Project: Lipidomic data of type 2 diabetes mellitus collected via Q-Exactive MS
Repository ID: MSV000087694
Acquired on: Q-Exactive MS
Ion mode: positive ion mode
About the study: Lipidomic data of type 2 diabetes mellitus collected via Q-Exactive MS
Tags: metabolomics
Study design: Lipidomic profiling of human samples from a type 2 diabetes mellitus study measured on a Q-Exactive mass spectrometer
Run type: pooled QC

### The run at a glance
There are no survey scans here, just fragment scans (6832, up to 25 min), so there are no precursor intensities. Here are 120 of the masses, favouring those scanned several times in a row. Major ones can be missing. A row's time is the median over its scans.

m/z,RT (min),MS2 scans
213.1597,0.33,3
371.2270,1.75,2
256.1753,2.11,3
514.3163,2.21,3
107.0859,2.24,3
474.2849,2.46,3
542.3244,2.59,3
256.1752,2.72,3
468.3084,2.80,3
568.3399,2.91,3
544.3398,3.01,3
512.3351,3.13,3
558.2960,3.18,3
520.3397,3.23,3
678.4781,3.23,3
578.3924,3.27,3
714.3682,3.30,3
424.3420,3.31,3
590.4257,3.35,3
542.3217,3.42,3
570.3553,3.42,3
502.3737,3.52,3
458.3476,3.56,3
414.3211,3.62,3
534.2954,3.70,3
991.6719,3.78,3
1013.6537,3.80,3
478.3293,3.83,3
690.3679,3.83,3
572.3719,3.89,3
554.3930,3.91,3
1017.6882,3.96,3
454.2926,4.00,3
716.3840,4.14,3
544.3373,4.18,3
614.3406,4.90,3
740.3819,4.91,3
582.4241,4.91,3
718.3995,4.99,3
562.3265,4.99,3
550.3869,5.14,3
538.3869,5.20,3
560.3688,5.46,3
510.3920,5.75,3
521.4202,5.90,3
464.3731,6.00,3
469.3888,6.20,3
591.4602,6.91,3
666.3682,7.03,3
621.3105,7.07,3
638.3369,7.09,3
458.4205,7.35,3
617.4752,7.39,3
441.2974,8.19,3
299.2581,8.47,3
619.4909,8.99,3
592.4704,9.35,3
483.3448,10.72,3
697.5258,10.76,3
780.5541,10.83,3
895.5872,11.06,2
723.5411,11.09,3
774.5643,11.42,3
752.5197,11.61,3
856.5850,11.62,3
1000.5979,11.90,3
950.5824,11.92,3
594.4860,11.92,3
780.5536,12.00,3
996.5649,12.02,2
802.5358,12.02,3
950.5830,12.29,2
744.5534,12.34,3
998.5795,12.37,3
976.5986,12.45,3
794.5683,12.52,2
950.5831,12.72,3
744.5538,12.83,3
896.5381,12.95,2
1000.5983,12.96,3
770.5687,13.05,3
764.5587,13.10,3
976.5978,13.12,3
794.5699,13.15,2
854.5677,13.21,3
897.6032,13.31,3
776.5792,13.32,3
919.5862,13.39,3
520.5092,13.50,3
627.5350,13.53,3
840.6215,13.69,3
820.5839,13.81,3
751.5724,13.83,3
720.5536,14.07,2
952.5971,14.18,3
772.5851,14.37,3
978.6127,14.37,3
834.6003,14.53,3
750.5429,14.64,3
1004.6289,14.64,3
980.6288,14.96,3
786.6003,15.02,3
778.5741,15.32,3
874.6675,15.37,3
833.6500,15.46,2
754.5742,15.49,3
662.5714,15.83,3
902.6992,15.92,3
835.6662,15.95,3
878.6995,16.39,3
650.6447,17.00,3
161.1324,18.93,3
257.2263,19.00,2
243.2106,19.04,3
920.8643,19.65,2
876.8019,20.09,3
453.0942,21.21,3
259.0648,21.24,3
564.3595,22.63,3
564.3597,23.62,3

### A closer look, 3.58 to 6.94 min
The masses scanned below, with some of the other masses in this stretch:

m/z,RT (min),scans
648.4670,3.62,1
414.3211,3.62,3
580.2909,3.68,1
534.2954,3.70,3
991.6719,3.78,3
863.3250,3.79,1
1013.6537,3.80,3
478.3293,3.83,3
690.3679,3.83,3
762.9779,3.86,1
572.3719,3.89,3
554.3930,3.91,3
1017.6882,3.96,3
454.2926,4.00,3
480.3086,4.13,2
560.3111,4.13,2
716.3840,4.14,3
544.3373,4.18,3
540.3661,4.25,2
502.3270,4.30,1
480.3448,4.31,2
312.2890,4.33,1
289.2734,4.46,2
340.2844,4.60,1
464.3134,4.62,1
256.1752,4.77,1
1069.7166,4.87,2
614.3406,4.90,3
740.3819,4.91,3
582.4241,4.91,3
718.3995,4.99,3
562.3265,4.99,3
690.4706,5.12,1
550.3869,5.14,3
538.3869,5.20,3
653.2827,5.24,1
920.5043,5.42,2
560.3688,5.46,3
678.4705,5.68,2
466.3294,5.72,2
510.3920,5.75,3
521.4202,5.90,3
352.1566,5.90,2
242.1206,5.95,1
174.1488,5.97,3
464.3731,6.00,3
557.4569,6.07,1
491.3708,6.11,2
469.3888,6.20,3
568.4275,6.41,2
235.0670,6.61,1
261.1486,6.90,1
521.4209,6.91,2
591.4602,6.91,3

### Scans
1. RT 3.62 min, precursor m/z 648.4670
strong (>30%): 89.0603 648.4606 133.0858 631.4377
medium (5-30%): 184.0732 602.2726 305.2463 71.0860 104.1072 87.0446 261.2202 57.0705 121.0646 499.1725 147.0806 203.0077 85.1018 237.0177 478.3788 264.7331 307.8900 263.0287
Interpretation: Likely formula C34H62O10 ([M+NH4]+, ion C34H66NO10+). Likely class: Phenol ethers.
Structure candidates for C34H62O10 [M+NH4]+, most likely first:
CCCCCCCCCCc1ccc(OCCOCCOCCOCCOCCOCCOCCOCCOCCO)cc1 (in silico) (0.10)
CCCCCCCCCc1ccc(OCCOCCCOCCOCCOCCOCCOCCOCCOCCO)cc1 (in silico) (0.04)
other (0.86)
Assigned peaks:
m/z 203.0077 C6H5NO7+•
m/z 147.0806 C10H11O+
m/z 121.0646 C8H9O+
m/z 87.0446 C4H7O2+
m/z 85.1018 C6H13+
m/z 71.0860 C5H11+
m/z 57.0705 C4H9+

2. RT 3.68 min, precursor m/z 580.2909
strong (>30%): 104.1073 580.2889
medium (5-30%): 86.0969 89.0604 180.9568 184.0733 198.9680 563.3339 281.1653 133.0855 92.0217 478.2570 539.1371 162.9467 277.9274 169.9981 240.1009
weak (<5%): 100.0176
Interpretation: Low-mass fragments fit 104.1073 C5H14NO+, 89.0604 C4H9O2+, 86.0969 C5H12N+. No formula scored well. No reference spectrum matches.

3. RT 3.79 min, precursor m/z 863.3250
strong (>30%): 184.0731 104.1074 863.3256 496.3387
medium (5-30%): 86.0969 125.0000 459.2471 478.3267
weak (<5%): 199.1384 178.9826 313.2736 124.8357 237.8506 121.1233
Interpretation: Low-mass fragments fit 104.1074 C5H14NO+, 86.0969 C5H12N+. No formula scored well. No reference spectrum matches.

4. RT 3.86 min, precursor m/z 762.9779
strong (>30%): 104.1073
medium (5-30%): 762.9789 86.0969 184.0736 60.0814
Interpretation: Low-mass fragments fit 104.1073 C5H14NO+, 86.0969 C5H12N+, 60.0814 C3H10N+. No formula scored well. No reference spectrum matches.

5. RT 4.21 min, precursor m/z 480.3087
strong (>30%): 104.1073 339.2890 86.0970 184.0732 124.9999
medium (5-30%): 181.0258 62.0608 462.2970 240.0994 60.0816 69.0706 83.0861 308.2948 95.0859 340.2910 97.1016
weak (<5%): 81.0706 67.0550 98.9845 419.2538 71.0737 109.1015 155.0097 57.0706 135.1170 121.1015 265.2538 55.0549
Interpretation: Ion formula C23H47NO7P+; adduct and structure open. Likely class: Glycerophospholipids.
Assigned peaks:
m/z 308.2948 C20H38NO+
m/z 240.0994 C8H19NO5P+
m/z 184.0732 C5H15NO4P+
m/z 181.0258 C5H10O5P+
m/z 124.9999 C2H6O4P+
m/z 104.1073 C5H14NO+
m/z 98.9845 H4O4P+
m/z 97.1016 C7H13+
m/z 95.0859 C7H11+
m/z 86.0970 C5H12N+
m/z 83.0861 C6H11+
m/z 81.0706 C6H9+
m/z 69.0706 C5H9+
m/z 67.0550 C5H7+
m/z 62.0608 C2H8NO+
m/z 60.0816 C3H10N+

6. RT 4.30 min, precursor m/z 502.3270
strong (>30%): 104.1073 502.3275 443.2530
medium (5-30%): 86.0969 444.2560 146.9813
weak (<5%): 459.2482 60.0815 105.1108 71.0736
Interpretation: Ion formula C24H50NNaO6P+; adduct and structure open. Likely class: Glycerophospholipids.
Assigned peaks:
m/z 502.3275 C24H50NNaO6P+ (precursor)
m/z 146.9813 C2H5NaO4P+
m/z 104.1073 C5H14NO+
m/z 86.0969 C5H12N+

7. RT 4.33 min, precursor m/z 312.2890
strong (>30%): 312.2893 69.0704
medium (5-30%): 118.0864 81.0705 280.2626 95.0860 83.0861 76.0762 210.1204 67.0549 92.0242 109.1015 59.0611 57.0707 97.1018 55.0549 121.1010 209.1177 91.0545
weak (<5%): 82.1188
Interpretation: Ion formula C19H38NO2+; adduct and structure open.
Assigned peaks:
m/z 312.2893 C19H38NO2+ (precursor)
m/z 121.1010 C9H13+
m/z 118.0864 C5H12NO2+
m/z 109.1015 C8H13+
m/z 97.1018 C7H13+
m/z 95.0860 C7H11+
m/z 91.0545 C7H7+
m/z 83.0861 C6H11+
m/z 81.0705 C6H9+
m/z 76.0762 C3H10NO+
m/z 69.0704 C5H9+
m/z 67.0549 C5H7+
m/z 57.0707 C4H9+
m/z 55.0549 C4H7+

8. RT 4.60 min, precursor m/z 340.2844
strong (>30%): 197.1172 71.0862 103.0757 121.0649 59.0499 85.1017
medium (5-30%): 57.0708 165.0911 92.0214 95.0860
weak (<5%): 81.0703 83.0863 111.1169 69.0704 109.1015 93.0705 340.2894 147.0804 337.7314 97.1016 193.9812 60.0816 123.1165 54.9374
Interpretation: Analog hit: MG 18:3 | [M+NH4]+ | delta -30.0106 | -CH2O. 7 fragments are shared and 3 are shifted. That gives C20H34O3 ([M+NH4]+). The scaffold is a hypothesis.
Assigned peaks:
m/z 340.2894 C20H38NO3+ (precursor)
m/z 197.1172 C11H17O3+
m/z 165.0911 C10H13O2+
m/z 147.0804 C10H11O+
m/z 121.0649 C8H9O+
m/z 103.0757 C5H11O2+
m/z 93.0705 C7H9+
m/z 85.1017 C6H13+
m/z 71.0862 C5H11+
m/z 59.0499 C3H7O+
m/z 57.0708 C4H9+

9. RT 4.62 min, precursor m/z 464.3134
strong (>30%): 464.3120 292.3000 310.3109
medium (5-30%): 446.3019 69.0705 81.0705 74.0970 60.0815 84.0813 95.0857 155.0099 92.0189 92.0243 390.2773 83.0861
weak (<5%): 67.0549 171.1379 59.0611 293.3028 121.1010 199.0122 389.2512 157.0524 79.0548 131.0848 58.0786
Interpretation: Level 3: C23H46NO6P | [M+H]+ | LPE O-18:2 or isomer. (ether lysophosphatidylethanolamine).
Assigned peaks:
m/z 464.3120 C23H47NO6P+ (precursor)
m/z 390.2773 C20H41NO4P+
m/z 310.3109 C20H40NO+
m/z 292.3000 C20H38N+
m/z 155.0099 C3H8O5P+
m/z 121.1010 C9H13+
m/z 95.0857 C7H11+
m/z 84.0813 C5H10N+
m/z 83.0861 C6H11+
m/z 81.0705 C6H9+
m/z 79.0548 C6H7+

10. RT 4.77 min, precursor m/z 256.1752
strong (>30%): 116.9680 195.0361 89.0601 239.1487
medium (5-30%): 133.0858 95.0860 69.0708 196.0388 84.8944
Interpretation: Ion formula probably C10H26NO6+. The call may need more than this one scan.

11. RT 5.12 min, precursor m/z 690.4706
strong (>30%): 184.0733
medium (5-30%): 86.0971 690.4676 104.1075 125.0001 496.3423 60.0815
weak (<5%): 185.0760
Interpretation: Low-mass fragments fit 104.1075 C5H14NO+, 86.0971 C5H12N+, 60.0815 C3H10N+. No formula scored well. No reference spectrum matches.

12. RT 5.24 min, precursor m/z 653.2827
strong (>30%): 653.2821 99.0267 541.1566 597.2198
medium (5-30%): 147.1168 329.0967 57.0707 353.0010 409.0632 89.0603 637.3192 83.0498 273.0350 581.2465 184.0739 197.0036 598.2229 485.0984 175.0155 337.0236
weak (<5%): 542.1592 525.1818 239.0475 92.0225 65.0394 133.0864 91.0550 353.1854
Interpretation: Low-mass fragments fit 147.1168 C11H15+, 89.0603 C4H9O2+, 83.0498 C5H7O+. No formula scored well. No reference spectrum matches.

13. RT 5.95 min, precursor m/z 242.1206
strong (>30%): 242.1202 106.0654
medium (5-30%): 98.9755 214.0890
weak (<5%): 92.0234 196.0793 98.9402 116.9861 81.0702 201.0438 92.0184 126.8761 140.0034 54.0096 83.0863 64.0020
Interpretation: Ion formula probably C12H20NO2S+. The call may need more than this one scan.
Assigned peaks:
m/z 242.1202 C12H20NO2S+ (precursor)
m/z 196.0793 C10H14NOS+
m/z 106.0654 C7H8N+
m/z 83.0863 C6H11+
m/z 81.0702 C6H9+

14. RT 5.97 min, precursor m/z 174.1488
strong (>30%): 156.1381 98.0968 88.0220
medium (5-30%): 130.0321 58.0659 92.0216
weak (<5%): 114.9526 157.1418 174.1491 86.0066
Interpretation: Ion formula C9H20NO2+; adduct and structure open.
Assigned peaks:
m/z 174.1491 C9H20NO2+ (precursor)
m/z 156.1381 C9H18NO+
m/z 98.0968 C6H12N+
m/z 58.0659 C3H8N+

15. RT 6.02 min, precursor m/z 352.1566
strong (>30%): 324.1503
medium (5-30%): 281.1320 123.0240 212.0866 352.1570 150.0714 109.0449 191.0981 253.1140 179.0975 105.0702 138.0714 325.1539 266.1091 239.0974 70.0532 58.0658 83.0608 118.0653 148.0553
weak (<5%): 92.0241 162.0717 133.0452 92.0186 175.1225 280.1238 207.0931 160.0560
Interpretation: Low-mass fragments fit 118.0653 C8H8N+, 105.0702 C8H9+, 83.0608 C4H7N2+, 58.0658 C3H8N+. No formula scored well. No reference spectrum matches.

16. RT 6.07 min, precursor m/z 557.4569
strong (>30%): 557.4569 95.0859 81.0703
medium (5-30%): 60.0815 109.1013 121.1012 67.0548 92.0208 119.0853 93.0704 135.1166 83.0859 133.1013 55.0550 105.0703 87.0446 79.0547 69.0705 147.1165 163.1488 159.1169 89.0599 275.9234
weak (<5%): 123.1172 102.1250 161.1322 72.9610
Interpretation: Ion formula C36H61O4+; adduct and structure open. Likely class: Fatty Acyls.
Assigned peaks:
m/z 557.4569 C36H61O4+ (precursor)
m/z 163.1488 C12H19+
m/z 161.1322 C12H17+
m/z 159.1169 C12H15+
m/z 147.1165 C11H15+
m/z 135.1166 C10H15+
m/z 133.1013 C10H13+
m/z 123.1172 C9H15+
m/z 121.1012 C9H13+
m/z 119.0853 C9H11+
m/z 109.1013 C8H13+
m/z 105.0703 C8H9+
m/z 95.0859 C7H11+
m/z 93.0704 C7H9+
m/z 87.0446 C4H7O2+
m/z 83.0859 C6H11+
m/z 81.0703 C6H9+
m/z 79.0547 C6H7+
m/z 69.0705 C5H9+
m/z 67.0548 C5H7+
m/z 55.0550 C4H7+

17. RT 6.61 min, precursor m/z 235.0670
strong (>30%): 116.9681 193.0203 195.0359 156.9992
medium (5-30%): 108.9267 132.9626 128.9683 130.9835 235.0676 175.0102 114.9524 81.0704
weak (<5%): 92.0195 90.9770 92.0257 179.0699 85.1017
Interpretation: Precursor loses C3H6 to 193.0203. No formula scored well. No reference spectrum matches.

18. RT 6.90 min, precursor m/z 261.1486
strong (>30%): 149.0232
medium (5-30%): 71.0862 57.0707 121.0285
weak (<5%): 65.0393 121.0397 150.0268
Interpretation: [M+H-H2O]+ of C16H22O4; best candidate, uncertain: MEHP, CCCCC(CC)COC(=O)c1ccccc1C(=O)O. Likely class: Benzene and substituted derivatives.
Structure candidates for C16H22O4 [M+H-H2O]+, most likely first:
MEHP, CCCCC(CC)COC(=O)c1ccccc1C(=O)O (0.65)
Octyl hydrogen phthalate, CCCCCCCCOC(=O)c1ccccc1C(=O)O (0.09)
other (0.26)
Assigned peaks:
m/z 149.0232 C8H5O3+
m/z 121.0285 C7H5O2+
m/z 71.0862 C5H11+
m/z 65.0393 C5H5+
m/z 57.0707 C4H9+

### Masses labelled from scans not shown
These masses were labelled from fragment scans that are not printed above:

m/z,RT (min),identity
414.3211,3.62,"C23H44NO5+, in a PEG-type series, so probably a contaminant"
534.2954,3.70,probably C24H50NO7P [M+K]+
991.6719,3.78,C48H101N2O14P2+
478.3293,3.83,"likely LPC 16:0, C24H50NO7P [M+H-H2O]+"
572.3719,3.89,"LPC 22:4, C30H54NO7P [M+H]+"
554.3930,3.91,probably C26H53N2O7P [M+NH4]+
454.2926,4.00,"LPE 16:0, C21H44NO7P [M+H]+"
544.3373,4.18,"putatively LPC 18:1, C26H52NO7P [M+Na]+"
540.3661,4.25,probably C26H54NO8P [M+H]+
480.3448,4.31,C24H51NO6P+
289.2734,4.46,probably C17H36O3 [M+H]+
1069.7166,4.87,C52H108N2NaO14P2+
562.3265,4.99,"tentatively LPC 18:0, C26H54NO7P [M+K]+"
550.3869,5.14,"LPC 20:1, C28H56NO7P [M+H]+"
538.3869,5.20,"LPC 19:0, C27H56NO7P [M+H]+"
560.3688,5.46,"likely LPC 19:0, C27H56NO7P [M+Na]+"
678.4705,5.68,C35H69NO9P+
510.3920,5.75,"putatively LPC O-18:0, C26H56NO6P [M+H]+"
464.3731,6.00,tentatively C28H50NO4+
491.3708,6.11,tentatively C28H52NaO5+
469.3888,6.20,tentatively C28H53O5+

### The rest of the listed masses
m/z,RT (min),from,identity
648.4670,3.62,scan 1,probably C34H62O10 [M+NH4]+
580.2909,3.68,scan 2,not assigned
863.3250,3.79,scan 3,not assigned
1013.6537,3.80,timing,probably [2M+Na]+ of the molecule that gives 478.3293 (likely LPC 16:0)
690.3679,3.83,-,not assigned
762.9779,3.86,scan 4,not assigned
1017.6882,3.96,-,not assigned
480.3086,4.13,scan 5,C23H47NO7P+
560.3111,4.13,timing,probably [M+K]+ of the molecule that gives 544.3373 (putatively LPC 18:1)
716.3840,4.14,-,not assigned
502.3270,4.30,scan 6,C24H50NNaO6P+
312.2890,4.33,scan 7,C19H38NO2+
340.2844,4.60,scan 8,probably C20H34O3 [M+NH4]+
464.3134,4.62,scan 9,"tentatively LPE O-18:2 or an isomer, C23H46NO6P [M+H]+"
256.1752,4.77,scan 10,tentatively C10H26NO6+
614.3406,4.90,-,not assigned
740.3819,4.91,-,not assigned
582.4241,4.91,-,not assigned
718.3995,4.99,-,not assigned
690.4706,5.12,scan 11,not assigned
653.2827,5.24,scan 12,not assigned
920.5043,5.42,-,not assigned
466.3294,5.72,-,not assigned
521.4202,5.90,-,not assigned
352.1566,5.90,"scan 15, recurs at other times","not assigned (perhaps background, or a peak's tail)"
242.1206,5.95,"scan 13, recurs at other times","tentatively C12H20NO2S+ (perhaps background, or a peak's tail)"
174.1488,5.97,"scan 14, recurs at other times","C9H20NO2+ (perhaps background, or a peak's tail)"
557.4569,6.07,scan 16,C36H61O4+
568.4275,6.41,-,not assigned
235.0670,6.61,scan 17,not assigned
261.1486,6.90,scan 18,"tentatively MEHP, C16H22O4 [M+H-H2O]+, usually a lab contaminant"
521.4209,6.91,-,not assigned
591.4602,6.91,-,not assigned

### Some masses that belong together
- At 3.83 min, 2 masses probably come from one molecule, likely LPC 16:0 (C24H50NO7P): 478.3293 [M+H-H2O]+ and 1013.6537 [2M+Na]+.
- At 4.18 min, 2 masses probably come from one molecule, putatively LPC 18:1 (C26H52NO7P): 544.3373 [M+Na]+ and 560.3111 [M+K]+.